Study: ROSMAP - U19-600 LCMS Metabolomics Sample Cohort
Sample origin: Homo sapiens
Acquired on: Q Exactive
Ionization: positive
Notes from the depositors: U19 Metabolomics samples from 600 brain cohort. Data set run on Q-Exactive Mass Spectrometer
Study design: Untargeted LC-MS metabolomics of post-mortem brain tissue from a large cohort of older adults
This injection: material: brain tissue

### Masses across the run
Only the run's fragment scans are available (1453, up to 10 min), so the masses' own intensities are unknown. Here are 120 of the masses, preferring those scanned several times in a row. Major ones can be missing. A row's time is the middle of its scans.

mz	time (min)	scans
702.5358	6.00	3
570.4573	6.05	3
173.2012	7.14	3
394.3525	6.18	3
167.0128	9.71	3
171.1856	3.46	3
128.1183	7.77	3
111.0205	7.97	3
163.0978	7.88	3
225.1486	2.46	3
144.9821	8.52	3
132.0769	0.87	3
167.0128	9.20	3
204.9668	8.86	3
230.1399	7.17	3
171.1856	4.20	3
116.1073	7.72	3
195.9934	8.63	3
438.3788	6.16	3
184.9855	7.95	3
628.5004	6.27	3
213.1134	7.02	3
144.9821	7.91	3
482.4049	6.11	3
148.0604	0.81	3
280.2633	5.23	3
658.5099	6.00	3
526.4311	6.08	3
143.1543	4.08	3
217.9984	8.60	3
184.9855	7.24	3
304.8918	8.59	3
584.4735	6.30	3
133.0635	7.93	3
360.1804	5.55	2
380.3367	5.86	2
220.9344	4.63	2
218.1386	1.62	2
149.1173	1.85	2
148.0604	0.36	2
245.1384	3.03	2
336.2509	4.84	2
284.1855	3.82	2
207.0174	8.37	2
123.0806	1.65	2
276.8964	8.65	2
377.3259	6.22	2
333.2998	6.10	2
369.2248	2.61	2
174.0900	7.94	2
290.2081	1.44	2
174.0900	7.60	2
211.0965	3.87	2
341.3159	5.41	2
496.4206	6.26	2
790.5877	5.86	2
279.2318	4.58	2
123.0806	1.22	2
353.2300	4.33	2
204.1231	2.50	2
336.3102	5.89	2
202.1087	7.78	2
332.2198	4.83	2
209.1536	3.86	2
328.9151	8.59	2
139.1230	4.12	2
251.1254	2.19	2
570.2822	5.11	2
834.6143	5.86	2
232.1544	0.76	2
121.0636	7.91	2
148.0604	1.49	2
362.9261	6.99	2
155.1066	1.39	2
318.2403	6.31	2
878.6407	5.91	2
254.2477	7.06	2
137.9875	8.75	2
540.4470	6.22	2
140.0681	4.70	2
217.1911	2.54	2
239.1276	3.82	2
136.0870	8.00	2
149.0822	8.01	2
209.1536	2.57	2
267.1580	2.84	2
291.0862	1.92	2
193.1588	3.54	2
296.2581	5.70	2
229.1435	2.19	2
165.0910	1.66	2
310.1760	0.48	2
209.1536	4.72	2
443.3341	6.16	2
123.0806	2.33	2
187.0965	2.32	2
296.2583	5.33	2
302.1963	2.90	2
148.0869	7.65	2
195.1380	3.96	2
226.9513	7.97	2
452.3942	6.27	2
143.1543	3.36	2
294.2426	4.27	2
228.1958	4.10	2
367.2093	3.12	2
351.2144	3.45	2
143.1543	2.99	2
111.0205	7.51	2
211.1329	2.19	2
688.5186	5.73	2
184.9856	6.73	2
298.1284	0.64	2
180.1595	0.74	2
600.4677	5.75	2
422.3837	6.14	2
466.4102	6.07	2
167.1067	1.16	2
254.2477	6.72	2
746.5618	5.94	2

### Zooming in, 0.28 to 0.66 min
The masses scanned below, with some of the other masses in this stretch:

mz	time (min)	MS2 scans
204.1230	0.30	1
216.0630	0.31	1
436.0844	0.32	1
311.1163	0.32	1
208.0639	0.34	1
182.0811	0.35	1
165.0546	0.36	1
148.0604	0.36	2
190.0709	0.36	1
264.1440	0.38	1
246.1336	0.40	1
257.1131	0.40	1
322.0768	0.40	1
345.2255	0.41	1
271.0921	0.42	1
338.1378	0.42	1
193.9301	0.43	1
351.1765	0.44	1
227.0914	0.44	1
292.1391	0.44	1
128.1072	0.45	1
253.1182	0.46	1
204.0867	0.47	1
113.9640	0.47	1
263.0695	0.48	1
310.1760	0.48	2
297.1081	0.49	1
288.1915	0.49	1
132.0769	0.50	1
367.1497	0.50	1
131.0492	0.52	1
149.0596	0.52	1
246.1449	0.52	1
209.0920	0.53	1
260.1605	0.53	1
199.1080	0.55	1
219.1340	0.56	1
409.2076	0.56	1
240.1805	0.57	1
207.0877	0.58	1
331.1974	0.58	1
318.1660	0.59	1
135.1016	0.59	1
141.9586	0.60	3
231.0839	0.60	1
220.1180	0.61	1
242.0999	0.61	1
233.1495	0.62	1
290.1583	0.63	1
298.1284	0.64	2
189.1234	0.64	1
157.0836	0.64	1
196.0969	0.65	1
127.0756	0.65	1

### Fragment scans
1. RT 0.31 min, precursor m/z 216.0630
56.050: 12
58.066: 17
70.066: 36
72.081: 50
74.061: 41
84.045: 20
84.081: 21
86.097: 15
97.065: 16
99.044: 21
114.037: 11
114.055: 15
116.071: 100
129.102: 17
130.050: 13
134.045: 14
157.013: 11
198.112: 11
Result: Likely glycerol-3-phosphoethanolamine, NCCOP(=O)(O)OCC(O)CO (C5H14NO6P, [M+H]+). This scan alone may not settle the call. Estimated probability 0.82.
Annotated peaks: 56.050 C3H6N+ | 58.066 C3H8N+ | 70.066 C4H8N+ | 72.081 C4H10N+ | 74.061 C3H8NO+ | 84.045 C4H6NO+ | 84.081 C5H10N+ | 86.097 C5H12N+ | 99.044 C5H7O2+ | 114.055 C5H8NO2+ | 116.071 C5H10NO2+ | 130.050 C5H8NO3+
Possible structures for C5H14NO6P [M+H]+ (probability): glycerol-3-phosphoethanolamine, NCCOP(=O)(O)OCC(O)CO 0.82 | something else 0.18

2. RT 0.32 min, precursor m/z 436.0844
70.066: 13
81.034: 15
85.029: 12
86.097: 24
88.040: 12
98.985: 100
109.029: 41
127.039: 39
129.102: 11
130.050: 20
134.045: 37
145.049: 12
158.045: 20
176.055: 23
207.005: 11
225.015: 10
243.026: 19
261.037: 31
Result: Small ions: 158.045 C6H8NO4+, 130.050 C5H8NO3+, 129.102 C6H13N2O+, 127.039 C6H7O3+, 109.029 C6H5O2+, 88.040 C3H6NO2+, 86.097 C5H12N+, 81.034 C5H5O+.

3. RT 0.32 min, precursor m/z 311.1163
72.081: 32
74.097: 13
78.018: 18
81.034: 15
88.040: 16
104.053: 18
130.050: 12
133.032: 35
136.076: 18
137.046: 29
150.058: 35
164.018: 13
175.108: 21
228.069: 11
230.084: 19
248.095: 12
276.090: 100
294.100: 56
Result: Small ions: 137.046 C5H5N4O+, 136.076 C8H10NO+, 130.050 C5H8NO3+, 88.040 C3H6NO2+, 81.034 C5H5O+.

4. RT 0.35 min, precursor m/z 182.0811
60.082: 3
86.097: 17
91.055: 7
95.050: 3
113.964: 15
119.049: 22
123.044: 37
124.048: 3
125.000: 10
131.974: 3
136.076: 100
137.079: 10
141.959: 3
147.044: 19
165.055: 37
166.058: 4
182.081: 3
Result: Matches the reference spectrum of Tyrosine. Formula C9H11NO3, ion [M+H]+, structure NC(Cc1ccc(O)cc1)C(=O)O.
Annotated peaks: 91.055 C7H7+ (loss of C2H5NO3) | 95.050 C6H7O+ (loss of C3H5NO2) | 119.049 C8H7O+ (loss of CH5NO2) | 123.044 C7H7O2+ (loss of C2H5NO) | 136.076 C8H10NO+ (loss of CH2O2) | 147.044 C9H7O2+ (loss of H2O + NH3) | 165.055 C9H9O3+ (loss of NH3) | 182.081 C9H12NO3+ precursor

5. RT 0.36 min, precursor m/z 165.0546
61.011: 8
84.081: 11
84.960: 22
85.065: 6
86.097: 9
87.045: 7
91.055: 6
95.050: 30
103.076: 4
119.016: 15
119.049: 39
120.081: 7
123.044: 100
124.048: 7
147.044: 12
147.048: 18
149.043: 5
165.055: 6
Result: Comes out with scan 4, and the two masses fit one molecule, C9H11NO3, as [M+H]+ there and [M+H-NH3]+ here. Without that clue: Losses from the precursor: H2O to 147.044, C2H2O to 123.044, CH2O2 to 119.049. Small ions: 123.044 C7H7O2+, 95.050 C6H7O+, 91.055 C7H7+, 87.045 C4H7O2+, 86.097 C5H12N+, 85.065 C5H9O+.

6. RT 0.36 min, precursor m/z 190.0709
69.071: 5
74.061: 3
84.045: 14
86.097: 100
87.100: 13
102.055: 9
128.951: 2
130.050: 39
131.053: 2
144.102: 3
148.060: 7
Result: Tentatively N-acetyl-dl-glutamic acid, CC(=O)NC(CCC(=O)O)C(=O)O (C7H11NO5, [M+H]+). Estimated probability 0.58. Likely class: Carboxylic acids and derivatives.
Annotated peaks: 69.071 C5H9+ | 84.045 C4H6NO+ | 102.055 C4H8NO2+ (loss of C3H4O3) | 130.050 C5H8NO3+ (loss of C2H4O2) | 148.060 C5H10NO4+ (loss of C2H2O)
Possible structures for C7H11NO5 [M+H]+ (probability): N-acetyl-dl-glutamic acid, CC(=O)NC(CCC(=O)O)C(=O)O 0.58 | something else 0.42

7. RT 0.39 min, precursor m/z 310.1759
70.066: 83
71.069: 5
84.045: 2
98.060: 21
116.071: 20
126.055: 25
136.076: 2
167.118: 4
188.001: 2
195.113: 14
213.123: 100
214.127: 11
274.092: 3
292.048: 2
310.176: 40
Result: Likely Pro-Pro-Pro, O=C(O)C1CCCN1C(=O)C1CCCN1C(=O)C1CCCN1 or a close isomer (C15H23N3O4, [M+H]+). Estimated probability 0.78. Likely class: Polypeptides.
Annotated peaks: 70.066 C4H8N+ | 98.060 C5H8NO+ | 116.071 C5H10NO2+ | 126.055 C6H8NO2+ | 167.118 C9H15N2O+ | 195.113 C10H15N2O2+ | 213.123 C10H17N2O3+ (loss of C5H7NO) | 310.176 C15H24N3O4+ precursor

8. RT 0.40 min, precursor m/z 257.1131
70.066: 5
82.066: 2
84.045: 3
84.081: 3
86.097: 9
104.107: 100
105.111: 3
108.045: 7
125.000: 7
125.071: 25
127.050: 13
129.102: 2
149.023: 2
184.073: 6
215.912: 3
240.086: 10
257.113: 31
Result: Tentatively 1-(beta-Ribofuranosyl)-1,4-dihydronicotinamide, NC(=O)C1=CN(C2OC(CO)C(O)C2O)C=CC1 (C11H16N2O5, [M+H]+). Estimated probability 0.62.
Annotated peaks: 70.066 C4H8N+ | 86.097 C5H12N+ | 104.107 C5H14NO+ | 108.045 C6H6NO+ | 125.071 C6H9N2O+ | 127.050 C5H7N2O2+ | 240.086 C11H14NO5+ (loss of NH3) | 257.113 C11H17N2O5+ precursor
Possible structures for C11H16N2O5 [M+H]+ (probability): 1-(beta-Ribofuranosyl)-1,4-dihydronicotinamide, NC(=O)C1=CN(C2OC(CO)C(O)C2O)C=CC1 0.62 | something else 0.38

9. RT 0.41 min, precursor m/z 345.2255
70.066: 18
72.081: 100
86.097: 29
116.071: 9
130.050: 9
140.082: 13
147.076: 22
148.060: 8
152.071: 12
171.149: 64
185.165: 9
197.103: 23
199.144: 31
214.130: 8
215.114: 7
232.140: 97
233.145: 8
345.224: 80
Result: Small ions: 171.149 C9H19N2O+, 152.071 C8H10NO2+, 140.082 C6H10N3O+, 130.050 C5H8NO3+, 116.071 C5H10NO2+, 86.097 C5H12N+.

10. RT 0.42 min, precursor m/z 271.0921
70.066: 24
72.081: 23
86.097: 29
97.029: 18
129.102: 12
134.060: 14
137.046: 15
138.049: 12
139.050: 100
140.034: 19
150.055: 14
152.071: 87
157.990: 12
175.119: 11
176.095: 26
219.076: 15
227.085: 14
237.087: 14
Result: C11H15N2O6+; most likely C11H14N2O6 as [M+H]+. No structure assigned. Estimated probability 0.77.
Annotated peaks: 70.066 C4H8N+ | 72.081 C4H10N+ | 86.097 C5H12N+ | 97.029 C5H5O2+ | 134.060 C8H8NO+ | 139.050 C6H7N2O2+ | 140.034 C6H6NO3+ | 150.055 C8H8NO2+ | 152.071 C8H10NO2+ | 176.095 C10H12N2O+•
Possible structures for C11H14N2O6 [M+H]+ (probability): 1 Beta-ribofuranosylpyridin-4-one 3-carboxamide, NC(=O)c1cn(C2OC(CO)C(O)C2O)ccc1=O 0.13 | something else 0.87

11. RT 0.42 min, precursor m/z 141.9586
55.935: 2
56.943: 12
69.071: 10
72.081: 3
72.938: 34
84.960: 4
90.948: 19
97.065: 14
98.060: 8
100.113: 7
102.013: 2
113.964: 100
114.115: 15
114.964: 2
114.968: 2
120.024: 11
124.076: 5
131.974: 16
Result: Likely inorganic or metal-containing ion. Estimated probability 0.80.

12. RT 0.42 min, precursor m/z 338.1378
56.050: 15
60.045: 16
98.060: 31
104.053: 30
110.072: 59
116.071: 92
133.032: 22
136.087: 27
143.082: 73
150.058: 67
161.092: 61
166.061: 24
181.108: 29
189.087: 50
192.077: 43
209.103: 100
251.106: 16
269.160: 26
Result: [M+H]+ of C12H23N3O6S; a weak lead is Ser-Thr-Met, CSCCC(NC(=O)C(NC(=O)C(N)CO)C(C)O)C(=O)O or something close to it. Estimated probability 0.52.
Annotated peaks: 56.050 C3H6N+ | 60.045 C2H6NO+ | 98.060 C5H8NO+ | 104.053 C4H10NS+ | 110.072 C5H8N3+ | 116.071 C5H10NO2+ | 133.032 C5H9O2S+ | 136.087 C7H10N3+ | 143.082 C6H11N2O2+ | 150.058 C5H12NO2S+ | 161.092 C6H13N2O3+ | 166.061 C7H8N3O2+ | 181.108 C7H17O5+ | 189.087 C7H13N2O4+ | 192.077 C9H10N3O2+ | 209.103 C8H17O6+ | 251.106 C9H19N2O4S+ (loss of C3H5NO2)
Possible structures for C12H23N3O6S [M+H]+ (probability): Ser-Thr-Met, CSCCC(NC(=O)C(NC(=O)C(N)CO)C(C)O)C(=O)O 0.41 | something else 0.59

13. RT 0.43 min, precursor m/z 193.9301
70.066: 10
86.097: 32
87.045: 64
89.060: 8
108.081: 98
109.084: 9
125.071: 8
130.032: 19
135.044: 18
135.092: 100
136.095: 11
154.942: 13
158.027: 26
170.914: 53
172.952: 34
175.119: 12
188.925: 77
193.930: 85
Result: Likely iron adduct ion: FeC3H5NO3Cl+. This scan alone may not settle the call. Estimated probability 0.90.

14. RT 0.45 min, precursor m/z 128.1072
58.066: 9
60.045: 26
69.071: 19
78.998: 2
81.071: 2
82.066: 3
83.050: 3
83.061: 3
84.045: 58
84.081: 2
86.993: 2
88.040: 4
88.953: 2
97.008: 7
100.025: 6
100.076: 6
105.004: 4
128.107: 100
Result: Ion formula probably C7H14NO+. Estimated probability 0.71.
Annotated peaks: 58.066 C3H8N+ (loss of C4H6O) | 60.045 C2H6NO+ (loss of C5H8) | 69.071 C5H9+ (loss of C2H5NO) | 81.071 C6H9+ (loss of CH5NO) | 82.066 C5H8N+ (loss of C2H6O) | 83.050 C5H7O+ (loss of C2H7N) | 84.045 C4H6NO+ (loss of C3H8) | 100.076 C5H10NO+ (loss of C2H4) | 128.107 C7H14NO+ precursor

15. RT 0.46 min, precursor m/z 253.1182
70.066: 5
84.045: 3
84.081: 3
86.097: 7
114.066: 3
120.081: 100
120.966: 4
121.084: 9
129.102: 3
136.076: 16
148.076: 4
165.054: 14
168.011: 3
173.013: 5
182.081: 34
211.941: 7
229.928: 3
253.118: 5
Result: [M+H]+ of C12H16N2O4; a weak lead is H-Phe-Ser-OH, NC(Cc1ccccc1)C(=O)NC(CO)C(=O)O or something close to it. Estimated probability 0.58.
Annotated peaks: 70.066 C4H8N+ | 86.097 C5H12N+ | 120.081 C8H10N+ | 136.076 C8H10NO+ | 148.076 C9H10NO+ | 165.054 C9H9O3+ (loss of C3H8N2O) | 182.081 C9H12NO3+ (loss of C3H5NO) | 253.118 C12H17N2O4+ precursor

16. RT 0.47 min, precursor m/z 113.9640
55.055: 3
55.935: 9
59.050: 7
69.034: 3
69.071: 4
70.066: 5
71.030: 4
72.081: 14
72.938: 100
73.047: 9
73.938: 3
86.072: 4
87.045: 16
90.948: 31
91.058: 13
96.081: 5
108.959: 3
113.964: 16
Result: Likely iron adduct ion: FeC2H4NO+. Estimated probability 0.97.

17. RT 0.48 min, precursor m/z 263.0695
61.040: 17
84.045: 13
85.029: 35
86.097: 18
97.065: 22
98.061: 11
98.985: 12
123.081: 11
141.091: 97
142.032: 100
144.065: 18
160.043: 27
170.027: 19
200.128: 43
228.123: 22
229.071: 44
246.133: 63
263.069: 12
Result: Ion formula probably C9H15N2O5S+. Estimated probability 0.64.
Annotated peaks: 84.045 C4H6NO+ | 85.029 C4H5O2+ | 86.097 C5H12N+ | 97.065 C6H9O+ | 98.061 C5H8NO+ | 123.081 C8H11O+ | 141.091 C8H13O2+ | 142.032 C6H8NOS+ | 144.065 C6H10NO3+ | 160.043 C6H10NO2S+ | 170.027 C7H8NO2S+ (loss of C2H7NO3) | 263.069 C9H15N2O5S+ precursor

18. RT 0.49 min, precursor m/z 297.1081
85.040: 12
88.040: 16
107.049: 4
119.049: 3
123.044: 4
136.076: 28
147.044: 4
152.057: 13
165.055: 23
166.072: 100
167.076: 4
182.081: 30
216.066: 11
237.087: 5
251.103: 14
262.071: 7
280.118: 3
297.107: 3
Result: [M+H]+ of C13H16N2O6; a weak lead is Aspartyltyrosine, NC(CC(=O)O)C(=O)NC(Cc1ccc(O)cc1)C(=O)O or something close to it. Estimated probability 0.61. Likely class: Carboxylic acids and derivatives.
Annotated peaks: 85.040 C3H5N2O+ | 88.040 C3H6NO2+ | 136.076 C8H10NO+ | 165.055 C9H9O3+ | 166.072 C5H12NO5+ | 182.081 C9H12NO3+ | 216.066 C12H10NO3+ | 237.087 C11H13N2O4+ (loss of C2H4O2) | 251.103 C12H15N2O4+ (loss of CH2O2) | 262.071 C13H12NO5+ (loss of H2O + NH3) | 297.107 C13H17N2O6+ precursor

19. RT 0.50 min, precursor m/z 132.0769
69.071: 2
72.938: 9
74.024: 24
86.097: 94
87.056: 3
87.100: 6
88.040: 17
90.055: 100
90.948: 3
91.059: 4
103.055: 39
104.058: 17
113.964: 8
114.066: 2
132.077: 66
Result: Likely Creatine, CN(CC(=O)O)C(=N)N (C4H9N3O2, [M+H]+). Estimated probability 0.85.
Annotated peaks: 74.024 C2H4NO2+ (loss of C2H6N2) | 88.040 C3H6NO2+ (loss of CH4N2) | 90.055 C3H8NO2+ (loss of CH2N2) | 132.077 C4H10N3O2+ precursor
Possible structures for C4H9N3O2 [M+H]+ (probability): Creatine, CN(CC(=O)O)C(=N)N 0.85 | something else 0.15

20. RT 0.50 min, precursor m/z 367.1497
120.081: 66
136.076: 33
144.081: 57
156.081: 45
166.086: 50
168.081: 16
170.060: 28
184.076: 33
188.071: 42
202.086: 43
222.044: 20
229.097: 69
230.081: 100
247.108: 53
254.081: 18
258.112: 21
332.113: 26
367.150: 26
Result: Candidate ion formulas, none certain: C17H23N2O7+ 0.94. The first would be C17H22N2O7 as [M+H]+. Under C17H23N2O7+: assigned ions: 332.113 C17H18NO6+, 258.112 C15H16NO3+, 254.081 C15H12NO3+, 247.108 C13H15N2O3+, 230.081 C13H12NO3+, 229.097 C13H13N2O2+, 202.086 C12H12NO2+, 188.071 C11H10NO2+, 184.076 C12H10NO+, 170.060 C11H8NO+, 168.081 C12H10N+, 166.086 C9H12NO2+, 156.081 C11H10N+, 144.081 C10H10N+, 136.076 C8H10NO+, 120.081 C8H10N+. Losses from the precursor: H2O + NH3 to 332.113.

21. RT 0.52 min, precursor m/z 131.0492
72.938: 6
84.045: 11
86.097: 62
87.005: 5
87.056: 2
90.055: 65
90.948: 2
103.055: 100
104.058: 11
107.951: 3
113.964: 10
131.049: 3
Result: Losses from the precursor: CO to 103.055. Small ions: 103.055 C8H7+.

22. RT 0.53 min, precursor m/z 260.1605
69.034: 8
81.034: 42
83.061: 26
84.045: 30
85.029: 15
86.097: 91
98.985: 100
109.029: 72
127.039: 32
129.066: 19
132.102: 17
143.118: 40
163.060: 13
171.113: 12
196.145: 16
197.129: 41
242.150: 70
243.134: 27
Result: C11H22N3O4+; most likely C11H21N3O4 as [M+H]+. No structure assigned. Estimated probability 1.00.
Annotated peaks: 69.034 C4H5O+ | 81.034 C5H5O+ | 83.061 C4H7N2+ | 84.045 C4H6NO+ | 85.029 C4H5O2+ | 86.097 C5H12N+ | 109.029 C6H5O2+ | 127.039 C6H7O3+ | 129.066 C5H9N2O2+ | 132.102 C6H14NO2+ | 143.118 C7H15N2O+ | 171.113 C8H15N2O2+ (loss of C3H7NO2) | 196.145 C10H18N3O+ (loss of CH2O2 + H2O) | 197.129 C10H17N2O2+ (loss of CH5NO2) | 242.150 C11H20N3O3+ (loss of H2O) | 243.134 C11H19N2O4+ (loss of NH3)
Possible structures for C11H21N3O4 [M+H]+ (probability): Gln-Leu, CC(C)CC(NC(=O)C(N)CCC(N)=O)C(=O)O 0.15 | something else 0.85

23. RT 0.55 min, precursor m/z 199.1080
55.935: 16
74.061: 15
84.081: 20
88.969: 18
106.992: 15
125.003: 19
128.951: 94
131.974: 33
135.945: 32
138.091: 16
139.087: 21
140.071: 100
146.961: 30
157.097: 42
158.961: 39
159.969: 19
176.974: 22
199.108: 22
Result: C9H15N2O3+; most likely C9H14N2O3 as [M+H]+. No structure assigned. Some main peaks are unassigned, so the spectrum may be mixed.

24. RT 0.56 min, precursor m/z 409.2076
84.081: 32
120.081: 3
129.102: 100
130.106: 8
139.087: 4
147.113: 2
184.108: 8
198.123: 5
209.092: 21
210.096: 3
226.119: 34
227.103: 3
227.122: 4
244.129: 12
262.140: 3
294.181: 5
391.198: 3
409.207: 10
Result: Likely Asp-Lys-Phe, NCCCCC(NC(=O)C(N)CC(=O)O)C(=O)NC(Cc1ccccc1)C(=O)O or a close isomer (C19H28N4O6, [M+H]+). Estimated probability 0.70.
Annotated peaks: 84.081 C5H10N+ | 129.102 C6H13N2O+ | 184.108 C8H14N3O2+ | 198.123 C9H16N3O2+ | 209.092 C10H13N2O3+ | 226.119 C10H16N3O3+ | 244.129 C10H18N3O4+ | 409.207 C19H29N4O6+ precursor

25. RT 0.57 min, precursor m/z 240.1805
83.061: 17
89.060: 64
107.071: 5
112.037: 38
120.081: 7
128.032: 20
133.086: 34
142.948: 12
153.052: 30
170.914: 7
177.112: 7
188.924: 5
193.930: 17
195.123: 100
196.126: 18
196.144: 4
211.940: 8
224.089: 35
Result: Tentatively 3,6,9,12-Tetraoxatetradecan-1-ol, CCOCCOCCOCCOCCO (C10H22O5, [M+NH4]+).

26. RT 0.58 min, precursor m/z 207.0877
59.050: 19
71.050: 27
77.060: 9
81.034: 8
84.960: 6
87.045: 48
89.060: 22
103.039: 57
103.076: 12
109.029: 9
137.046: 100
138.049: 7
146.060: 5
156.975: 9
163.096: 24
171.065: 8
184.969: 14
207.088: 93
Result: C9H11N4O2+; most likely C9H10N4O2 as [M+H]+. No structure assigned. Estimated probability 0.80.
Annotated peaks: 59.050 C3H7O+ | 71.050 C4H7O+ | 81.034 C5H5O+ | 87.045 C4H7O2+ | 109.029 C6H5O2+ (loss of C3H6N4) | 137.046 C5H5N4O+ (loss of C4H6O) | 207.088 C9H11N4O2+ precursor
Possible structures for C9H10N4O2 [M+H]+ (probability): CC(=O)CCn1cnc2c(=O)[nH]cnc21 (in silico) 0.09 | CC(=O)CCn1cnc2nc[nH]c(=O)c21 (in silico) 0.05 | 9-(oxolan-2-yl)-1H-purin-6-one, O=c1[nH]cnc2c1ncn2C1CCCO1 0.04 | 9-[(Z)-4-hydroxybut-2-enyl]-1H-purin-6-one, O=c1[nH]cnc2c1ncn2CC=CCO 0.03 | something else 0.79

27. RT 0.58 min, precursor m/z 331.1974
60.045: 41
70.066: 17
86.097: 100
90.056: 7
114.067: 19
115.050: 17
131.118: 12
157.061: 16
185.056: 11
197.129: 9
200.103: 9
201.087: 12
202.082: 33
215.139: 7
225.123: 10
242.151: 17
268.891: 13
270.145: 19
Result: C14H27N4O5+; most likely C14H26N4O5 as [M+H]+. No structure assigned. This scan alone may not settle the call. Estimated probability 0.77.
Annotated peaks: 60.045 C2H6NO+ | 70.066 C4H8N+ | 86.097 C5H12N+ | 90.056 C3H8NO2+ | 114.067 C4H8N3O+ | 115.050 C4H7N2O2+ | 131.118 C6H15N2O+ | 157.061 C6H9N2O3+ | 185.056 C7H9N2O4+ | 197.129 C10H17N2O2+ | 200.103 C8H14N3O3+ | 201.087 C8H13N2O4+ | 202.082 C7H12N3O4+ | 215.139 C10H19N2O3+ | 242.151 C11H20N3O3+ (loss of C3H7NO2) | 270.145 C12H20N3O4+ (loss of C2H7NO)

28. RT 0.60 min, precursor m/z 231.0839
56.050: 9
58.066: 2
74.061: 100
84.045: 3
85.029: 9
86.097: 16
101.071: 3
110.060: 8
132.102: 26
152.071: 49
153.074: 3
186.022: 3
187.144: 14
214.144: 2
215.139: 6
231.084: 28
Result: Small ions: 152.071 C8H10NO2+, 110.060 C6H8NO+, 74.061 C3H8NO+.

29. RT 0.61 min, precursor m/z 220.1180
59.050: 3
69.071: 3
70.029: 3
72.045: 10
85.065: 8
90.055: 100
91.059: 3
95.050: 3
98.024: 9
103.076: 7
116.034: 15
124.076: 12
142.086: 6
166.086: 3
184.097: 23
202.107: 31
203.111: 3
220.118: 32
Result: [M+H]+ of pantothenic acid (C9H17NO5); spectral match. CC(C)(CO)C(O)C(=O)NCCC(=O)O.
Annotated peaks: 59.050 C3H7O+ | 69.071 C5H9+ | 70.029 C3H4NO+ | 72.045 C3H6NO+ | 85.065 C5H9O+ | 90.055 C3H8NO2+ | 95.050 C6H7O+ | 98.024 C4H4NO2+ | 103.076 C5H11O2+ from *C(O)C(C)(C)CO | 116.034 C4H6NO3+ from *C(=O)NCCC(=O)O | 124.076 C7H10NO+ | 142.086 C7H12NO2+ (loss of C2H6O3) | 166.086 C9H12NO2+ (loss of 3 H2O) | 184.097 C9H14NO3+ (loss of 2 H2O) | 202.107 C9H16NO4+ (loss of H2O) | 220.118 C9H18NO5+ precursor

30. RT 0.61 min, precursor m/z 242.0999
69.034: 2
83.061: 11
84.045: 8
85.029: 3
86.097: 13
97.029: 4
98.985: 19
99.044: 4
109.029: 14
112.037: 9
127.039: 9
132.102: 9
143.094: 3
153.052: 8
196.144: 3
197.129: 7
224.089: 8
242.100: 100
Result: Appears at about the same time as scan 29, and together they fit one molecule, C9H17NO5, as [M+H]+ there and [M+Na]+ here. Likely pantothenic acid, CC(C)(CO)C(O)C(=O)NCCC(=O)O (C9H17NO5, [M+Na]+). Estimated probability 0.78.
Annotated peaks: 69.034 C4H5O+ | 84.045 C4H6NO+ | 85.029 C4H5O2+ | 86.097 C5H12N+ | 97.029 C5H5O2+ | 99.044 C5H7O2+ | 109.029 C6H5O2+ | 112.037 C3H7NNaO2+ | 127.039 C6H7O3+ | 132.102 C6H14NO2+ | 153.052 C6H10NaO3+ (loss of C3H7NO2) | 224.089 C9H15NNaO4+ (loss of H2O) | 242.100 C9H17NNaO5+ precursor
Possible structures for C9H17NO5 [M+Na]+ (probability): pantothenic acid, CC(C)(CO)C(O)C(=O)NCCC(=O)O 0.78 | something else 0.22

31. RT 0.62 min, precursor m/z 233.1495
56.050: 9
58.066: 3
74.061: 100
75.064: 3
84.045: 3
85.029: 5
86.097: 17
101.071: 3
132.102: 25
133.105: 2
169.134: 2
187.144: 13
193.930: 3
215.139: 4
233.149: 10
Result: C10H21N2O4+; most likely C10H20N2O4 as [M+H]+. No structure assigned. Estimated probability 0.99.
Annotated peaks: 56.050 C3H6N+ | 74.061 C3H8NO+ | 85.029 C4H5O2+ | 86.097 C5H12N+ | 132.102 C6H14NO2+ | 187.144 C9H19N2O2+ (loss of CH2O2) | 233.149 C10H21N2O4+ precursor

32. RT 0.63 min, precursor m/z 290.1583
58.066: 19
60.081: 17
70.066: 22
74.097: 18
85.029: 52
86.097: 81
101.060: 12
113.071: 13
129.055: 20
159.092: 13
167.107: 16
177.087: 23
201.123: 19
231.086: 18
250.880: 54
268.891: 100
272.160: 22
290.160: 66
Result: Losses from the precursor: C3H9N to 231.086. Small ions: 129.055 C6H9O3+, 113.071 C5H9N2O+, 101.060 C5H9O2+, 86.097 C5H12N+, 85.029 C4H5O2+.

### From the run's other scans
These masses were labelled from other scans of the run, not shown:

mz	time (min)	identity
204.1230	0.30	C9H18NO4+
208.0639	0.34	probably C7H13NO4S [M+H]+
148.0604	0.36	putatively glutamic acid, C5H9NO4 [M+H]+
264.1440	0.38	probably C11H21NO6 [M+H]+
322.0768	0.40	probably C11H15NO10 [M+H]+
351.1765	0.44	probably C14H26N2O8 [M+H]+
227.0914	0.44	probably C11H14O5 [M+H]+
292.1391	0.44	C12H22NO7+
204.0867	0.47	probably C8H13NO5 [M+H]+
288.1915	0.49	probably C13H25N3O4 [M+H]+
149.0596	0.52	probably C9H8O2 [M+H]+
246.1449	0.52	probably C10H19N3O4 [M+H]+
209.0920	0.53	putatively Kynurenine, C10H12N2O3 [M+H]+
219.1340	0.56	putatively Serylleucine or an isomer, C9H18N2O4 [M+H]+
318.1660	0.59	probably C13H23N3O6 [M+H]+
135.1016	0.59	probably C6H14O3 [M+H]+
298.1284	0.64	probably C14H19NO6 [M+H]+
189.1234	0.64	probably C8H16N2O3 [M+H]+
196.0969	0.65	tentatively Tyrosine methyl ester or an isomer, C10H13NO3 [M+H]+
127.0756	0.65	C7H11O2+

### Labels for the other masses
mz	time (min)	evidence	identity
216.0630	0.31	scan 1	likely glycerol-3-phosphoethanolamine, C5H14NO6P [M+H]+
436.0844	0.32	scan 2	unlabelled
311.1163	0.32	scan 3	unlabelled
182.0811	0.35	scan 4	putatively Tyrosine, C9H11NO3 [M+H]+
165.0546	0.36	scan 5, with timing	probably [M+H-NH3]+ of the molecule that gives 182.0811 (putatively Tyrosine)
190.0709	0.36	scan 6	tentatively N-acetyl-dl-glutamic acid, C7H11NO5 [M+H]+
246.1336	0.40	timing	probably [M+H-H2O]+ of the molecule that gives 264.1440 (C11H21NO6)
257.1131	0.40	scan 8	tentatively 1-(beta-Ribofuranosyl)-1,4-dihydronicotinamide, C11H16N2O5 [M+H]+
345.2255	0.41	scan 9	unlabelled
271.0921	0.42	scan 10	probably C11H14N2O6 [M+H]+
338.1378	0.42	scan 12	tentatively Ser-Thr-Met or an isomer, C12H23N3O6S [M+H]+
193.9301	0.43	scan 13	probably an iron adduct ion
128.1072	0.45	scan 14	tentatively C7H14NO+
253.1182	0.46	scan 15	tentatively H-Phe-Ser-OH or an isomer, C12H16N2O4 [M+H]+
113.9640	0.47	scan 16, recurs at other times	probably an iron adduct ion (perhaps background, or a peak's tail)
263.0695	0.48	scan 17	tentatively C9H15N2O5S+
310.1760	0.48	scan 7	likely Pro-Pro-Pro or an isomer, C15H23N3O4 [M+H]+
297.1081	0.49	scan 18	tentatively Aspartyltyrosine or an isomer, C13H16N2O6 [M+H]+
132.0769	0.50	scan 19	likely Creatine, C4H9N3O2 [M+H]+
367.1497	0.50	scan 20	unlabelled
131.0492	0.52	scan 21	unlabelled
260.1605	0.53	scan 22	probably C11H21N3O4 [M+H]+
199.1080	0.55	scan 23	probably C9H14N2O3 [M+H]+ (the spectrum may be mixed)
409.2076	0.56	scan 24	likely Asp-Lys-Phe or an isomer, C19H28N4O6 [M+H]+
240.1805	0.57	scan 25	tentatively 3,6,9,12-Tetraoxatetradecan-1-ol, C10H22O5 [M+NH4]+, usually a lab contaminant
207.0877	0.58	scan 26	probably C9H10N4O2 [M+H]+
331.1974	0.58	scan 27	probably C14H26N4O5 [M+H]+
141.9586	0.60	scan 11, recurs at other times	probably an inorganic or metal-containing ion (perhaps background, or a peak's tail)
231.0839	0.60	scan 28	unlabelled
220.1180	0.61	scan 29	putatively pantothenic acid, C9H17NO5 [M+H]+
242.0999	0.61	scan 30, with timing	probably [M+Na]+ of the molecule that gives 220.1180 (putatively pantothenic acid)
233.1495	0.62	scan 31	probably C10H20N2O4 [M+H]+
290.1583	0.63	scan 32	unlabelled
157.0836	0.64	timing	probably [M+Na]+ of the molecule that gives 135.1016 (C6H14O3)

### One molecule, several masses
- At 0.35 min, 2 masses probably come from one molecule, putatively Tyrosine (C9H11NO3): 182.0811 [M+H]+ and 165.0546 [M+H-NH3]+.
- At 0.38 min, 2 masses probably come from one molecule, C11H21NO6: 264.1440 [M+H]+ and 246.1336 [M+H-H2O]+.
- At 0.59 min, 2 masses probably come from one molecule, C6H14O3: 135.1016 [M+H]+ and 157.0836 [M+Na]+.
- At 0.61 min, 2 masses probably come from one molecule, putatively pantothenic acid (C9H17NO5): 220.1180 [M+H]+ and 242.0999 [M+Na]+.